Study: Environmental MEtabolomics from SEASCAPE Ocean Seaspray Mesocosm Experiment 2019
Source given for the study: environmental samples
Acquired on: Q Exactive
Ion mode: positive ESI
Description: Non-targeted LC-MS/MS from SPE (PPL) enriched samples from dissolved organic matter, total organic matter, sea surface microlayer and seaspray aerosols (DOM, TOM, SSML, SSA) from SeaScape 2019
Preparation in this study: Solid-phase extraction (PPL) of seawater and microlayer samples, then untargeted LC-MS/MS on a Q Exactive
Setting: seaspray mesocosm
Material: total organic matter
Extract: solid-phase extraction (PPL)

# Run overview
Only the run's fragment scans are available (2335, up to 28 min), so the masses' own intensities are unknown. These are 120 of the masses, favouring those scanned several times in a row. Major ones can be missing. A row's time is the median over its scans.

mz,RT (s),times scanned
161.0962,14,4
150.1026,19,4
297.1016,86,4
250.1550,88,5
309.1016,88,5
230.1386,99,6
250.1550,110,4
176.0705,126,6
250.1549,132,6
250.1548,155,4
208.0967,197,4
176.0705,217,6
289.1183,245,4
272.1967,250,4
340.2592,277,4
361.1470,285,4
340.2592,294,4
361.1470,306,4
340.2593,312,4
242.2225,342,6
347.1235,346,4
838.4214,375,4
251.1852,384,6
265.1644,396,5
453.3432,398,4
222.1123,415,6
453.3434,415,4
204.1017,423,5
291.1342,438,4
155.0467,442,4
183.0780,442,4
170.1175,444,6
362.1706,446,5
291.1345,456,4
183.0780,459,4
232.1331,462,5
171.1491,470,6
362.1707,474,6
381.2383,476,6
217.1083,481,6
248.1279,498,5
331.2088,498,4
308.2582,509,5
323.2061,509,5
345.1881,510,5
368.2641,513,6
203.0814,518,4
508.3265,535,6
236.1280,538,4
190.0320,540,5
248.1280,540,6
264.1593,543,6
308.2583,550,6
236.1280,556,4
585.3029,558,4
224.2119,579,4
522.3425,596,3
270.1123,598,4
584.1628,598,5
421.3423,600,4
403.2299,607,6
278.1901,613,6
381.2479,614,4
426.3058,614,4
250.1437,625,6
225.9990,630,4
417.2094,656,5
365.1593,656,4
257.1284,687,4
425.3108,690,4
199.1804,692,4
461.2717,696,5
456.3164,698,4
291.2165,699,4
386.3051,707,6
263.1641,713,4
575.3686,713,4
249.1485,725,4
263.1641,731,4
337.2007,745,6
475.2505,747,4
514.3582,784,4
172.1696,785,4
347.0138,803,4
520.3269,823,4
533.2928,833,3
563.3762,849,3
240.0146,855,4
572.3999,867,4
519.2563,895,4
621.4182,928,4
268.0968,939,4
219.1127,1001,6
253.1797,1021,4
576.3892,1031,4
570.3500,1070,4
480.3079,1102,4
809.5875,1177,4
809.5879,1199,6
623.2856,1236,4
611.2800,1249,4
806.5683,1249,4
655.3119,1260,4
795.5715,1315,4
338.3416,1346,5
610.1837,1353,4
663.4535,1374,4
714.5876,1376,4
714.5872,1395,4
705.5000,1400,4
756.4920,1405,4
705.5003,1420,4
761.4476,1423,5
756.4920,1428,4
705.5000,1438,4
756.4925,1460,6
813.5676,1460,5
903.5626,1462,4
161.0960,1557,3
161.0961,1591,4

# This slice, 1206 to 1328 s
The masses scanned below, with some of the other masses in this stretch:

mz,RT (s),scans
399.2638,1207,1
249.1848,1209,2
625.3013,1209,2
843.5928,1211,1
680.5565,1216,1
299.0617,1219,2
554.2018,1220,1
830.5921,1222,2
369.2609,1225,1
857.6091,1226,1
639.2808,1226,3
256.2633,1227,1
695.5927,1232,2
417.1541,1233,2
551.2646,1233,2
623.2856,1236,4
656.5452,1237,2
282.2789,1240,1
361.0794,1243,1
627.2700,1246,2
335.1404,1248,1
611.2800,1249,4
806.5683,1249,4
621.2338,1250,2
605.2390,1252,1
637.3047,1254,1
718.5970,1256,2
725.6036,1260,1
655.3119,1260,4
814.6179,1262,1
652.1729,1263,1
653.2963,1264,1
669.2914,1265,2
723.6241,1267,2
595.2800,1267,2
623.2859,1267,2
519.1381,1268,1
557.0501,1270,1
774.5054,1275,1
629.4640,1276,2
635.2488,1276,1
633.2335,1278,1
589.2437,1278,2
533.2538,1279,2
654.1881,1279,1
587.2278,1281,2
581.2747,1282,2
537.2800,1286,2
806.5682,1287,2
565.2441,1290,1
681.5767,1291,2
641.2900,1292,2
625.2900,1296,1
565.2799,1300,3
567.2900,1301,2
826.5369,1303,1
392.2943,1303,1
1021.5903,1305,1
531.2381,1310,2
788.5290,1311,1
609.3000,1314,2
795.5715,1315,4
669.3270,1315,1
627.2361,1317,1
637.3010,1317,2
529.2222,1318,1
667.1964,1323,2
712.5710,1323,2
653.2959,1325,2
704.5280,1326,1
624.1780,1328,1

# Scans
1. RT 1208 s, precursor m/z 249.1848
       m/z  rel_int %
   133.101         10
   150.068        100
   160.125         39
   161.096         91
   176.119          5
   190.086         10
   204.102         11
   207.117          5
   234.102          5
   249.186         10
Peaks explained: 161.096 C11H13O+, 133.101 C10H13+. Likely formula C16H24O2 ([M+H]+, ion C16H25O2+). (p = 0.82)

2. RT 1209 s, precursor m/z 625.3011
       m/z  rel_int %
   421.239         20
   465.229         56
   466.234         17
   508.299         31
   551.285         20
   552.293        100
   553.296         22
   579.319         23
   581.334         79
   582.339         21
Composition C36H41N4O6+; not identified further. This scan alone may not settle the call.

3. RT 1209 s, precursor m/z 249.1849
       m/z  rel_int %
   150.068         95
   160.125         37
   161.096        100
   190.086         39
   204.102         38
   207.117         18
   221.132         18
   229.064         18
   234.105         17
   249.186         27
Best ion formula, uncertain: C16H25O2+. (p = 0.84).
Chance of each structure for C16H24O2 [M+H]+:
- 2,5-bis(2-methylbutan-2-yl)cyclohexa-2,5-diene-1,4-dione, CCC(C)(C)C1=CC(=O)C(C(C)(C)CC)=CC1=O 19%
- COc1cc2c(cc1C)C(O)(C(C)C)CCC2C 4%
- other 77%

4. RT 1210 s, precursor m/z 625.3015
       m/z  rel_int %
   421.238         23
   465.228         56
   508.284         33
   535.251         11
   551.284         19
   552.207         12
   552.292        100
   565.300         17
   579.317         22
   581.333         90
Best ion formula, uncertain: C36H41N4O6+. This scan alone may not settle the call.

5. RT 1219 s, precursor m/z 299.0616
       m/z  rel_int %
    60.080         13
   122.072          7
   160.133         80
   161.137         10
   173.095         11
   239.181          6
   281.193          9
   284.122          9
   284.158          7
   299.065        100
Low-mass fragments fit 60.080 C3H10N+.

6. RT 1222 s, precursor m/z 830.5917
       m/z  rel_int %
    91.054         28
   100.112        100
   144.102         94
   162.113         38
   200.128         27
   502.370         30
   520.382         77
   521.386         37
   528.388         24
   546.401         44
Assigned product ions: 144.102 C7H14NO2+, 100.112 C6H14N+. Lipid: DGTS 42:11 (C52H79NO7, [M+H]+).

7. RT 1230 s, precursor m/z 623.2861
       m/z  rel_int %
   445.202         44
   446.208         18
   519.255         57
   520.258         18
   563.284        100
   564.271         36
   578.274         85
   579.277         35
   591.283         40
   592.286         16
Best ion formula, uncertain: C36H39N4O6+. This scan alone may not settle the call.

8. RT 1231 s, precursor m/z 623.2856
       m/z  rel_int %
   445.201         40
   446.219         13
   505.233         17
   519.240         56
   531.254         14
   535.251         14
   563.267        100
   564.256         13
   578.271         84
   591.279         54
Best ion formula, uncertain: C36H39N4O6+.

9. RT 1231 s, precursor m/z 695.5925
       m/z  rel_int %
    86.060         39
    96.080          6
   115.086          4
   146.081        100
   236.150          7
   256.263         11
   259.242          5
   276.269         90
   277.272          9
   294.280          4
Tentative formulas, best first: C41H79N2O6+, score 0.61. If C41H79N2O6+: assigned ions: 276.269 C19H34N+, 146.081 C6H12NO3+, 86.060 C4H8NO+.

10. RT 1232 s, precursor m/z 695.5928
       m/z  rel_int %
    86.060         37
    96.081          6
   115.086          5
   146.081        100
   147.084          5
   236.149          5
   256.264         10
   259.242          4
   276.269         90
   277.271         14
Tentative formulas, best first: C41H79N2O6+, score 0.56. If C41H79N2O6+: assigned product ions: 276.269 C19H34N+, 146.081 C6H12NO3+, 86.060 C4H8NO+.

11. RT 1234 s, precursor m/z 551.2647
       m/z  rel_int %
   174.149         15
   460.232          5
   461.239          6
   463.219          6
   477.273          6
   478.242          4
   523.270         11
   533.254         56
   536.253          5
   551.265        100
Mass differences fit H2O to 533.254, CO to 523.270. Fragments: 533.254 C33H33N4O3+, 523.270 C32H35N4O3+, 174.149 C9H20NO2+. Likely formula C33H34N4O4 ([M+H]+, ion C33H35N4O4+). (p = 0.75) Class: Tetrapyrroles and derivatives.

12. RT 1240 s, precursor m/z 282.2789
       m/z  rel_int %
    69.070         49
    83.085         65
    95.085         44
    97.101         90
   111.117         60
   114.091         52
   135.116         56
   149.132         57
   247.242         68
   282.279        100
Mass differences fit H2O + NH3 to 247.242. Fragments: 247.242 C18H31+, 97.101 C7H13+. Tentatively the lipid FA 18:1 amide (C18H35NO, [M+H]+). (p = 0.51)

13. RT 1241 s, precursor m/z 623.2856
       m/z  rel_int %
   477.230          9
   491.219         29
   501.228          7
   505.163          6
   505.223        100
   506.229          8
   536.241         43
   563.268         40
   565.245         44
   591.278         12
Best ion formula, uncertain: C36H39N4O6+. This scan alone may not settle the call. (p = 0.76).
Chance of each structure for C36H38N4O6 [M+H]+:
- C=Cc1c2[nH]c(c1C)C=C1NC(=C3c4[nH]c(c(C)c4C(=O)C3C(=O)OC)C=c3[nH]c(c(C=O)c3CC)=C2)C(CCC(=O)OC)C1C 10%
- CC1=C(CCC(=O)O)c2cc3nc(cc4[nH]c(cc5[nH]c(cc1n2)c(C)c5C(C)C=O)c(C)c4C(C)C=O)C(C)=C3CCC(=O)O 4%
- other 86%

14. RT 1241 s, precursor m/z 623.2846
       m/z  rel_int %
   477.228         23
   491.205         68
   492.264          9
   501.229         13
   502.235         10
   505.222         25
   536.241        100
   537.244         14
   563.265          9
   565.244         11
Mass differences fit C6H10O4 to 477.228. Best ion formula, uncertain: C36H39N4O6+. This scan alone may not settle the call. (p = 0.67).
Chance of each structure for C36H38N4O6 [M+H]+:
- C=Cc1c2[nH]c(c1C)C=C1NC(=C3c4[nH]c(c(C)c4C(=O)C3C(=O)OC)C=c3[nH]c(c(C=O)c3CC)=C2)C(CCC(=O)OC)C1C 9%
- CC1=C(CCC(=O)O)c2cc3nc(cc4[nH]c(cc5[nH]c(cc1n2)c(C)c5C(C)C=O)c(C)c4C(C)C=O)C(C)=C3CCC(=O)O 4%
- other 87%

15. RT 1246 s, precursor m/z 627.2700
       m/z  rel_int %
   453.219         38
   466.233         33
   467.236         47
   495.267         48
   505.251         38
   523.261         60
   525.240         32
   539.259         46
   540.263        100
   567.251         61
Unassigned.

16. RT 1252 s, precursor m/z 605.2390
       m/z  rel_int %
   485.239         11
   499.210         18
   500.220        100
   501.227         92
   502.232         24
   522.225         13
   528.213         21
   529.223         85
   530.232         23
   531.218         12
Assigned ions: 529.223 C33H29N4O3+, 528.213 C30H30N3O6+. [M+H]+ of C35H32N4O6; best candidate, uncertain: C=Cc1c(C)c2cc3nc(c4c5[nH]c(cc6nc(cc1[nH]2)C(C)=C6CC)c(C)c5C(=O)C4(O)C(=O)OC)C(C=CC(=O)O)=C3C. (p = 0.52). Class: Tetrapyrroles and derivatives.
Chance of each structure for C35H32N4O6 [M+H]+:
- C=Cc1c(C)c2cc3nc(c4c5[nH]c(cc6nc(cc1[nH]2)C(C)=C6CC)c(C)c5C(=O)C4(O)C(=O)OC)C(C=CC(=O)O)=C3C 52%
- other 48%

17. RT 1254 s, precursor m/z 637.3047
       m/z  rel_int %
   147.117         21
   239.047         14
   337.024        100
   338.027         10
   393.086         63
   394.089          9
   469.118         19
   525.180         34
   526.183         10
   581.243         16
Mass differences fit C4H8 to 581.243. Fragment formulas: 525.180 C25H35O8P2+, 393.086 C15H23O8P2+, 337.024 C11H15O8P2+, 147.117 C11H15+. Likely formula C33H50O8P2 ([M+H]+, ion C33H51O8P2+). (p = 0.80). Class: Organic phosphoric acids and derivatives.
Chance of each structure for C33H50O8P2 [M+H]+:
- CC(C)(C)c1ccc(OP2(=O)OCC3(CO2)COP(=O)(Oc2ccc(C(C)(C)C)cc2C(C)(C)C)OC3)c(C(C)(C)C)c1 48%
- other 52%

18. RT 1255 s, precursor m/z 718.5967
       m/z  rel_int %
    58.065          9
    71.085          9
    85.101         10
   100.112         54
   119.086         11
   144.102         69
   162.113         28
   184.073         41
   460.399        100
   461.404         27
Low-mass fragments fit 162.113 C7H16NO3+, 144.102 C7H14NO2+, 119.086 C9H11+, 100.112 C6H14N+, 85.101 C6H13+. Tentative formulas, best first: C44H80NO6+, score 0.77.

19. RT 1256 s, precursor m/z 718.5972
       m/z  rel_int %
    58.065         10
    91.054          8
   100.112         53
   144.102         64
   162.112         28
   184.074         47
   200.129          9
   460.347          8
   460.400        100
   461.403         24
Low-mass fragments fit 162.112 C7H16NO3+, 144.102 C7H14NO2+, 100.112 C6H14N+, 91.054 C7H7+, 58.065 C3H8N+.

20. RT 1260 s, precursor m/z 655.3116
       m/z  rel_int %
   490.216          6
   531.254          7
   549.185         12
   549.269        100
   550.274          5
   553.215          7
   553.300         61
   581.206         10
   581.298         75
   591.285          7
Best ion formula, uncertain: C37H43N4O7+. This scan alone may not settle the call.

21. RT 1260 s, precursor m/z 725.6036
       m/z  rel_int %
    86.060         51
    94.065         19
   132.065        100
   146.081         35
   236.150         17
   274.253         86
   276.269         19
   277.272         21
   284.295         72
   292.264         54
Tentative formulas, best first: C42H81N2O7+, score 0.56. If C42H81N2O7+: peaks explained: 274.253 C19H32N+, 132.065 C5H10NO3+.

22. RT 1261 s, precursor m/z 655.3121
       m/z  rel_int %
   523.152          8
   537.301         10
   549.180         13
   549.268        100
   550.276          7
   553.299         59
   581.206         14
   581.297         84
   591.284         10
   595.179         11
Best ion formula, uncertain: C37H43N4O7+. This scan alone may not settle the call.

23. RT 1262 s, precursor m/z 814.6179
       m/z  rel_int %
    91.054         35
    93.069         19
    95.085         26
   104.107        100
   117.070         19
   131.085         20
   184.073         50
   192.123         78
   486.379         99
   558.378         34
Low-mass fragments fit 131.085 C10H11+, 117.070 C9H9+, 104.107 C5H14NO+, 95.085 C7H11+, 91.054 C7H7+. Possible markers: 104.107 (choline), 91.054 (benzyl or tropylium).

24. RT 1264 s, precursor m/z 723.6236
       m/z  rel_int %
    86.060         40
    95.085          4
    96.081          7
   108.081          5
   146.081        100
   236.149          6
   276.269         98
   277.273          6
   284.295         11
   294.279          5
Tentative formulas, best first: C43H83N2O6+, score 0.58. If C43H83N2O6+: fragment formulas: 276.269 C19H34N+, 146.081 C6H12NO3+.

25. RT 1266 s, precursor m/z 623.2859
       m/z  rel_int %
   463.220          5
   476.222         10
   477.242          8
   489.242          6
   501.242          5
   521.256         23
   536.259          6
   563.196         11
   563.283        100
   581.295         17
Best ion formula, uncertain: C36H39N4O6+. This scan alone may not settle the call.

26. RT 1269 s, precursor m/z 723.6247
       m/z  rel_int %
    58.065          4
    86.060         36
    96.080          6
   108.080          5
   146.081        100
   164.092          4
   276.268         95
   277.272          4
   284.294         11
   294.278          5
Best ion formula, uncertain: C43H83N2O6+. Another ion of the same compound would help confirm this. (p = 0.55)

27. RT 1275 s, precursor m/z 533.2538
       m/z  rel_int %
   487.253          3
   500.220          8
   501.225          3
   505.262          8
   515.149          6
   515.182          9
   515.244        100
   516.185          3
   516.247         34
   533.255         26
Mass differences fit H2O to 515.244. Likely formula C33H32N4O3 ([M+H]+, ion C33H33N4O3+). (p = 0.75) Class: Tetrapyrroles and derivatives. This scan alone may not settle the call.

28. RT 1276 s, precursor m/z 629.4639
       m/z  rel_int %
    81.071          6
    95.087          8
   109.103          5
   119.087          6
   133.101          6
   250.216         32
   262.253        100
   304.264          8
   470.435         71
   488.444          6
Fragments: 470.435 C32H56NO+, 262.253 C18H32N+, 250.216 C16H28NO+. Likely formula C34H65N2O6P ([M+H]+, ion C34H66N2O6P+). (p = 0.98) Class: Organic phosphoric acids and derivatives.

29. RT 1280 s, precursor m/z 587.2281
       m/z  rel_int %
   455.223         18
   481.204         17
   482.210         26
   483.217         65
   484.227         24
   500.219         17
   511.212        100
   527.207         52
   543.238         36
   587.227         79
Mass differences fit CO2 to 543.238, C2H4O2 to 527.207. Best ion formula, uncertain: C35H31N4O5+. This scan alone may not settle the call. (p = 0.73).
Chance of each structure for C35H30N4O5 [M+H]+:
- C=CC1=C(C)c2cc3[nH]c(c(C=CC(=O)O)c3C)c3c4nc(cc5[nH]c(cc1n2)c(C)c5C=C)C(C)=C4C(=O)C3C(=O)OC 27%
- other 73%

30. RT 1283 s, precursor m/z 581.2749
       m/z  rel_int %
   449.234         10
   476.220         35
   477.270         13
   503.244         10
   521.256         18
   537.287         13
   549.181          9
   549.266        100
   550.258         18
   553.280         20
Mass differences fit CO to 553.280, C5H8O4 to 449.234. Best ion formula, uncertain: C34H37N4O5+. This scan alone may not settle the call.

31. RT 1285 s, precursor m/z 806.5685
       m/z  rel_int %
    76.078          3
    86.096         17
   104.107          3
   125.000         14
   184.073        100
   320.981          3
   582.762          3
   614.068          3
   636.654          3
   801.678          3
phosphatidylcholine; PC 38:6; C46H80NO8P; [M+H]+.

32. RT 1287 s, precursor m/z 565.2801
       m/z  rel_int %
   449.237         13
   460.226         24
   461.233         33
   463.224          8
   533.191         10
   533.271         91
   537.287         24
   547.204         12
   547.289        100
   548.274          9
Assigned product ions: 537.287 C33H37N4O3+, 461.233 C30H29N4O+, 460.226 C32H30NO2+. Best ion formula, uncertain: C34H37N4O4+.

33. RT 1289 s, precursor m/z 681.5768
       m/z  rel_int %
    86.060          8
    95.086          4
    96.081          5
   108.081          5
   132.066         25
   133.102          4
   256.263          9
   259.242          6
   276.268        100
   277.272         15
Tentative formulas, best first: C40H77N2O6+, score 0.63. If C40H77N2O6+: fragment formulas: 276.268 C19H34N+, 132.066 C5H10NO3+.

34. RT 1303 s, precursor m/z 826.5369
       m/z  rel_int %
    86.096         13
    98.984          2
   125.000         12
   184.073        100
Assigned product ions: 184.073 C5H15NO4P+, 125.000 C2H6O4P+, 86.096 C5H12N+. Lipid: PC 40:10 (C48H76NO8P, [M+H]+).

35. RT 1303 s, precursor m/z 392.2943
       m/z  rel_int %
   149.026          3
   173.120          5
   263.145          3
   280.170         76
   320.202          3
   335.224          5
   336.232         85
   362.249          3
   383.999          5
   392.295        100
Fragment formulas: 336.232 C23H30NO+, 280.170 C19H22NO+. Likely formula C27H37NO ([M+H]+, ion C27H38NO+). (p = 0.80)

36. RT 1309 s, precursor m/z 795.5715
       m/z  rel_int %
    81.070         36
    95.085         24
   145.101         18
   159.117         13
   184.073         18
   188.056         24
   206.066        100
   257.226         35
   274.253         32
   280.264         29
Low-mass fragments fit 159.117 C12H15+, 145.101 C11H13+, 95.085 C7H11+, 81.070 C6H9+.

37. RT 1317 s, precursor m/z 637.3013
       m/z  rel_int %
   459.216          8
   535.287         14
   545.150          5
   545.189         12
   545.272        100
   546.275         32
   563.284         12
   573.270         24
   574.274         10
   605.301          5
Composition C37H41N4O6+; not identified further. This scan alone may not settle the call.

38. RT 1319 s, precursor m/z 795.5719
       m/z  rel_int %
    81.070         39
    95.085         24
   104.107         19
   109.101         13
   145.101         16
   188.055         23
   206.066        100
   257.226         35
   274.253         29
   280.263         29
Low-mass fragments fit 145.101 C11H13+, 109.101 C8H13+, 104.107 C5H14NO+, 95.085 C7H11+, 81.070 C6H9+. Possible markers: 104.107 (choline).

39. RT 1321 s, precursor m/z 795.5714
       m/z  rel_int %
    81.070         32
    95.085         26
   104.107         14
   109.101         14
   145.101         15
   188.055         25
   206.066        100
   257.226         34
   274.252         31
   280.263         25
Low-mass fragments fit 145.101 C11H13+, 109.101 C8H13+, 104.107 C5H14NO+, 95.085 C7H11+, 81.070 C6H9+.

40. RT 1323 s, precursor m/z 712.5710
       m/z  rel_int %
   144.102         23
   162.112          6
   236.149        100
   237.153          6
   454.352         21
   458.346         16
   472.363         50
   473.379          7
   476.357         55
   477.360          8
Peaks explained: 476.357 C25H50NO7+, 236.149 C10H22NO5+. Best ion formula, uncertain: C41H78NO8+. (p = 0.58)

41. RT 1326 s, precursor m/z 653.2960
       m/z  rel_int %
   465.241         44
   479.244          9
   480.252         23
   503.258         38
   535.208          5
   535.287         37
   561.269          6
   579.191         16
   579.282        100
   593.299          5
Best ion formula, uncertain: C37H41N4O7+. This scan alone may not settle the call.

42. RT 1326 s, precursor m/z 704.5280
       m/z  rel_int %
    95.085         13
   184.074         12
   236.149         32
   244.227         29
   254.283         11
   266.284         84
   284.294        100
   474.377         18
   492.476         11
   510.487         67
Fragment formulas: 284.294 C18H38NO+, 266.284 C18H36N+. [M+H]+ of C38H73NO10; a weak lead is Alpha-Galactouronosylceramide II, CCCCCCCCCCCCCCCC(O)C(COC1OC(C(=O)O)C(O)C(O)C1O)NC(=O)C(O)CCCCCCCCCCCC or something close to it. (p = 0.64) Class: Sphingolipids.

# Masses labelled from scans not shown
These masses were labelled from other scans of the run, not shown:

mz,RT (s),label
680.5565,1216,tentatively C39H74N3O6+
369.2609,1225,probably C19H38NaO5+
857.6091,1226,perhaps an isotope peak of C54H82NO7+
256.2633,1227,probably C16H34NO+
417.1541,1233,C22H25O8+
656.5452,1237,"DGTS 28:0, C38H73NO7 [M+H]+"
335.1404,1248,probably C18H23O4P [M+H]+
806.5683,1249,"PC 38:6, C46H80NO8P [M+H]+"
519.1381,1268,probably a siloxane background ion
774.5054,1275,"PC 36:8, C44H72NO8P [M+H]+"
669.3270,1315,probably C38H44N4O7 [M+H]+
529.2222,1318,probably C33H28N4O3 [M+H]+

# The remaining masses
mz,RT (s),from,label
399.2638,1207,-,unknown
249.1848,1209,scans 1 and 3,probably C16H24O2 [M+H]+
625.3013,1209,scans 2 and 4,probably C36H41N4O6+
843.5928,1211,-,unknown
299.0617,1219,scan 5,unknown
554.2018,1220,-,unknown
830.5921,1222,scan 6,"DGTS 42:11, C52H79NO7 [M+H]+"
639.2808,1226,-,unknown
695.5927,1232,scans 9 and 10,unknown
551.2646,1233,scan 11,probably C33H34N4O4 [M+H]+
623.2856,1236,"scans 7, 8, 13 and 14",tentatively C36H39N4O6+
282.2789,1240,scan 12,"tentatively FA 18:1 amide, C18H35NO [M+H]+, usually a lab contaminant"
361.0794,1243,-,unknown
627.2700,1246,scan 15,unknown
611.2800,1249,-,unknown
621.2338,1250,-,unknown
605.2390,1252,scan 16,"tentatively C=Cc1c(C)c2cc3nc(c4c5[nH]c(cc6nc(cc1[nH]2)C(C)=C6CC)c(C)c5C(=O)C4(O)C(=O)OC)C(C=CC(=O)O)=C3C, C35H32N4O6 [M+H]+"
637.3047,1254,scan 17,probably C33H50O8P2 [M+H]+
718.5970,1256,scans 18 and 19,unknown
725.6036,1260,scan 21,unknown
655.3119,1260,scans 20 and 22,tentatively C37H43N4O7+
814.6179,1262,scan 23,unknown
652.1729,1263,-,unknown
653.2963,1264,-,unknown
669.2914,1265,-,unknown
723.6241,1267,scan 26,tentatively C43H83N2O6+
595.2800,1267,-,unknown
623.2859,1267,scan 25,tentatively C36H39N4O6+
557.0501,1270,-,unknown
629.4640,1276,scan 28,probably C34H65N2O6P [M+H]+
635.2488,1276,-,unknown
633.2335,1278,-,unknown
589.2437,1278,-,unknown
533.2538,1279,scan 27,probably C33H32N4O3 [M+H]+
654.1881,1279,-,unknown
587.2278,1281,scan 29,tentatively C35H31N4O5+
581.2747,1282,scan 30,tentatively C34H37N4O5+
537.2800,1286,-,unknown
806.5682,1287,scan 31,"PC 38:6, C46H80NO8P [M+H]+"
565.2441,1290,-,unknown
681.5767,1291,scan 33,unknown
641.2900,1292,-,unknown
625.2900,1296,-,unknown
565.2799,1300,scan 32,tentatively C34H37N4O4+
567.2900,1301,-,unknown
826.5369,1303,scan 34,"PC 40:10, C48H76NO8P [M+H]+"
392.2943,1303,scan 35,probably C27H37NO [M+H]+
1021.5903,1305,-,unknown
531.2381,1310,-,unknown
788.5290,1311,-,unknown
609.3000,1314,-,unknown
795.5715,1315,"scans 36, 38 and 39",unknown
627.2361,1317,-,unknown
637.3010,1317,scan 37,probably C37H41N4O6+
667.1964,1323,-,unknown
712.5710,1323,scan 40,tentatively C41H78NO8+
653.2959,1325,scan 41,tentatively C37H41N4O7+
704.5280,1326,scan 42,"tentatively Alpha-Galactouronosylceramide II or an isomer, C38H73NO10 [M+H]+"
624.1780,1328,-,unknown